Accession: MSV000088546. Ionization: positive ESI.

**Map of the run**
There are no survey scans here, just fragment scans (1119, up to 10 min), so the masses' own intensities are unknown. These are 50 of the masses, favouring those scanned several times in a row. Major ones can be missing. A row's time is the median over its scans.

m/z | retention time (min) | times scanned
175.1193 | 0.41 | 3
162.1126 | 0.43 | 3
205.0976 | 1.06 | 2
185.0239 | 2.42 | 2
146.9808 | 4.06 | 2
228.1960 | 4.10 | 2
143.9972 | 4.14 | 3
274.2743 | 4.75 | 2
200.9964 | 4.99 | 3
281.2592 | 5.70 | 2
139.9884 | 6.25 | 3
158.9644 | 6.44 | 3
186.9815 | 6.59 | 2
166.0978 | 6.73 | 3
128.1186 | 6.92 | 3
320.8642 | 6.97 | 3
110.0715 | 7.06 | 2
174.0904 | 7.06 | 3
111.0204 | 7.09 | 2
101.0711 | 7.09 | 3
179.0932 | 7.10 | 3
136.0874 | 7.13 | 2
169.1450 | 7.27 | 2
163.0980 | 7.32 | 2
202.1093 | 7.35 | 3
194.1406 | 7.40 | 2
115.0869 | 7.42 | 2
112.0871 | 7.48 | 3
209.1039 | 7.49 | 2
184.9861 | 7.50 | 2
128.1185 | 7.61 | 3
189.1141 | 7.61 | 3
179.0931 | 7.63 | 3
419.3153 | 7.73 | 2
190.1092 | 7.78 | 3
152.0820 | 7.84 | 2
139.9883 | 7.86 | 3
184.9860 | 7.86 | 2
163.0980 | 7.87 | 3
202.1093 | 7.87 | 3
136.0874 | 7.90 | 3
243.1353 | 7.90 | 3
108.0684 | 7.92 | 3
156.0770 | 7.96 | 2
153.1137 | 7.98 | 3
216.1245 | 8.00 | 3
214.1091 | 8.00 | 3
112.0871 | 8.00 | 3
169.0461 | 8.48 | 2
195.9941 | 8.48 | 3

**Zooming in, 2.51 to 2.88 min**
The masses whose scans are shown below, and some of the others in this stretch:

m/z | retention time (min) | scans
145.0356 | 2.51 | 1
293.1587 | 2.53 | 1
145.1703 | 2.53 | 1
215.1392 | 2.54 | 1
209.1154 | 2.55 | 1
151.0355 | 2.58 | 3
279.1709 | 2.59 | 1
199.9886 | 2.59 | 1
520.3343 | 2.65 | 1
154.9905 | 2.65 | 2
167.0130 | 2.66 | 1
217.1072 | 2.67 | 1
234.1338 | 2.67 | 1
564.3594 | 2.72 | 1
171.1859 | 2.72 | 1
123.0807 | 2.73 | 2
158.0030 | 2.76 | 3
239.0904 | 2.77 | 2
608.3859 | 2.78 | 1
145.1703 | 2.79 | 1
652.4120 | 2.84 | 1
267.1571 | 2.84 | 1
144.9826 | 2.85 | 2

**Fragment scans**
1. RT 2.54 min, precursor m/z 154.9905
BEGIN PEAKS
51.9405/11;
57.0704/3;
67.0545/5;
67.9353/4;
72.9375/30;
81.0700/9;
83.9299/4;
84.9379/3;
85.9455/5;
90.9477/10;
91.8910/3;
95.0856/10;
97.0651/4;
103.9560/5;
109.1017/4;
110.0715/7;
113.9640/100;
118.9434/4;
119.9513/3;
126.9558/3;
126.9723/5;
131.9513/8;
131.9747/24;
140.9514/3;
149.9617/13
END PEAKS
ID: Likely inorganic or metal-containing ion. Confidence 0.80.

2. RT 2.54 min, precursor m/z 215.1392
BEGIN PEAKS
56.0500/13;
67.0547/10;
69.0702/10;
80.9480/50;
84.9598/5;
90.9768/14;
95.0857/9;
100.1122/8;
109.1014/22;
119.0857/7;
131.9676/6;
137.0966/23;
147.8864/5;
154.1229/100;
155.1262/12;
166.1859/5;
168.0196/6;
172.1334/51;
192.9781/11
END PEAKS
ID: Tentatively Dethiobiotin, CC1NC(=O)NC1CCCCCC(=O)O (C10H18N2O3, [M+H]+). Confidence 0.61.
Annotated peaks:
  172.1334 = C9H18NO2+ (HNCO lost)
  154.1229 = C9H16NO+ (CH3NO2 lost)
  137.0966 = C9H13O+ (CH6N2O2 lost)
  119.0857 = C9H11+
  109.1014 = C8H13+
  100.1122 = C6H14N+
  95.0857 = C7H11+
  69.0702 = C5H9+
  67.0547 = C5H7+
  56.0500 = C3H6N+
Ranked candidates for C10H18N2O3 [M+H]+:
  0.61 Dethiobiotin, CC1NC(=O)NC1CCCCCC(=O)O
  0.10 2-[1-[(carbamoylamino)methyl]cyclohexyl]acetic acid, NC(=O)NCC1(CC(=O)O)CCCCC1
  0.29 none of these

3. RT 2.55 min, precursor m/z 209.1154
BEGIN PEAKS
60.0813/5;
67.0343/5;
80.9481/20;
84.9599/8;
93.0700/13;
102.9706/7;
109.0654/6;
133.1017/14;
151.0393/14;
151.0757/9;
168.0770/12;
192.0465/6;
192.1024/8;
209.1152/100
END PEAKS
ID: Best ion formula, uncertain: C10H18NaO3+. This spectrum alone may not be enough to confirm it.

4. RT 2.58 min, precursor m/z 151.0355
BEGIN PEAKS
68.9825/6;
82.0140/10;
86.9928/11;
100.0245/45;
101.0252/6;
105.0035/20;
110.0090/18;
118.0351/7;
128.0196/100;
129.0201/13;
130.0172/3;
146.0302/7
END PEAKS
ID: Likely magnesium adduct ion: MgC5H7N2O2+. Confidence 0.79.

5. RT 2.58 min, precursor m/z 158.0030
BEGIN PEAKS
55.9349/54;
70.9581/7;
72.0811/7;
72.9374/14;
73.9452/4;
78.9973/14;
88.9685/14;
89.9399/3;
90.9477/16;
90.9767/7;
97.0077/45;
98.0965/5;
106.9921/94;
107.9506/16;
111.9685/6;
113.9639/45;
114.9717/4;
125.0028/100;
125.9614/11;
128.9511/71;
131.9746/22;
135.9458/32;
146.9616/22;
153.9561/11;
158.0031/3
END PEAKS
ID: Unknown.

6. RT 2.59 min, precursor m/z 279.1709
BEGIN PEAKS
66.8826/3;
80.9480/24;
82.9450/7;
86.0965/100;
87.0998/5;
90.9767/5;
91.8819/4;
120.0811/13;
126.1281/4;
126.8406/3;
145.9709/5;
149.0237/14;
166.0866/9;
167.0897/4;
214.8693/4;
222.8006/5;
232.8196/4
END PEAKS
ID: Ion C15H23N2O3+, likely [M+H]+ of C15H22N2O3; structure open. This scan alone may not settle the call. Confidence 0.92.
Annotated peaks:
  166.0866 = C9H12NO2+
  149.0237 = C8H5O3+
  120.0811 = C8H10N+
  86.0965 = C5H12N+

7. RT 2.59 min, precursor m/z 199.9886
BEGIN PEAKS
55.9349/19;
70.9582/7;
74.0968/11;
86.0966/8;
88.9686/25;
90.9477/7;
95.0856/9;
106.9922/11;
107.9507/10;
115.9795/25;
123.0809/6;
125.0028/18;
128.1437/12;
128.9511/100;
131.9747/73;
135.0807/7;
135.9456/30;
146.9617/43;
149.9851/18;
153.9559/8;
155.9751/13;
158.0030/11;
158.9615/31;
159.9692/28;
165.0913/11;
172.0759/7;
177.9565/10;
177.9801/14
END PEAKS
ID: Likely inorganic or metal-containing ion. Confidence 0.80.

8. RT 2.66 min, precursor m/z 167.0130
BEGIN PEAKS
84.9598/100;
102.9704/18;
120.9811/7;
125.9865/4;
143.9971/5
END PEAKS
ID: Likely inorganic or metal-containing ion. Confidence 0.80.

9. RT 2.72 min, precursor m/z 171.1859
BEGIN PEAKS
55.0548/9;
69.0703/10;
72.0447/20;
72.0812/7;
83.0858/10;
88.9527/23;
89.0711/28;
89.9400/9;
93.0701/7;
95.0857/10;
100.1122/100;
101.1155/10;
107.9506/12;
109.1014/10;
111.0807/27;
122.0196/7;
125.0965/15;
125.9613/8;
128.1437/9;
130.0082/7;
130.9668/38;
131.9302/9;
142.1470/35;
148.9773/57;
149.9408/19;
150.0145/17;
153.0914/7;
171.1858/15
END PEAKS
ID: Ion C10H23N2+, likely [M+H]+ of C10H22N2; structure open. Some main peaks are unassigned, so the spectrum may be mixed.

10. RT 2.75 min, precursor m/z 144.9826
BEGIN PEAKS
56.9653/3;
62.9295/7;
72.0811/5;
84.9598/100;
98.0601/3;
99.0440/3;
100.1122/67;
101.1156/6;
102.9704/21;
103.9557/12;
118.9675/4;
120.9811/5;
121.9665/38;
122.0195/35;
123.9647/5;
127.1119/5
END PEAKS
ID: Likely inorganic or metal-containing ion. Confidence 0.80.

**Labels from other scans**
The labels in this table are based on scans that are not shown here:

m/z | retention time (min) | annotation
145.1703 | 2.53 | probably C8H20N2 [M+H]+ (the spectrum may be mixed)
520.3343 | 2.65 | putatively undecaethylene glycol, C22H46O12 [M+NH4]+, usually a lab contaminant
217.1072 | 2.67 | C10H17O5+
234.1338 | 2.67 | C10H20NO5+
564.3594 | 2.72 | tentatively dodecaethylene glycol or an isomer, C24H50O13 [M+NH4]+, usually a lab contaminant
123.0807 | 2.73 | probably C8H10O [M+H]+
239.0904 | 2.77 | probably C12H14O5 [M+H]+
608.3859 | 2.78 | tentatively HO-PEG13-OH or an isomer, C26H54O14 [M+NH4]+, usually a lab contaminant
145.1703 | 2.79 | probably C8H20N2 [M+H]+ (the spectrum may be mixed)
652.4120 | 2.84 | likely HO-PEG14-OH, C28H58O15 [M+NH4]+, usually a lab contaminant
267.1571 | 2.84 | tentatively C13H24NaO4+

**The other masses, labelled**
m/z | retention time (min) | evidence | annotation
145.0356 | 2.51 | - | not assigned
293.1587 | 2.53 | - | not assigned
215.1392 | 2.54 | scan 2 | tentatively Dethiobiotin, C10H18N2O3 [M+H]+
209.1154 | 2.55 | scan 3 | tentatively C10H18NaO3+
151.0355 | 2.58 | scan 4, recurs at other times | probably a magnesium adduct ion (perhaps background, or a peak's tail)
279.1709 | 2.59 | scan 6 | probably C15H22N2O3 [M+H]+
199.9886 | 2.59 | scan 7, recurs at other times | probably an inorganic or metal-containing ion (perhaps background, or a peak's tail)
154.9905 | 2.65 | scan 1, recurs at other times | probably an inorganic or metal-containing ion (perhaps background, or a peak's tail)
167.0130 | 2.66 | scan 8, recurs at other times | probably an inorganic or metal-containing ion (perhaps background, or a peak's tail)
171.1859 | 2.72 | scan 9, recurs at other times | probably C10H22N2 [M+H]+ (the spectrum may be mixed) (perhaps background, or a peak's tail)
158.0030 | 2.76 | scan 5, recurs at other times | not assigned (perhaps background, or a peak's tail)
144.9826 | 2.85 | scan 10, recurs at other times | probably an inorganic or metal-containing ion (perhaps background, or a peak's tail)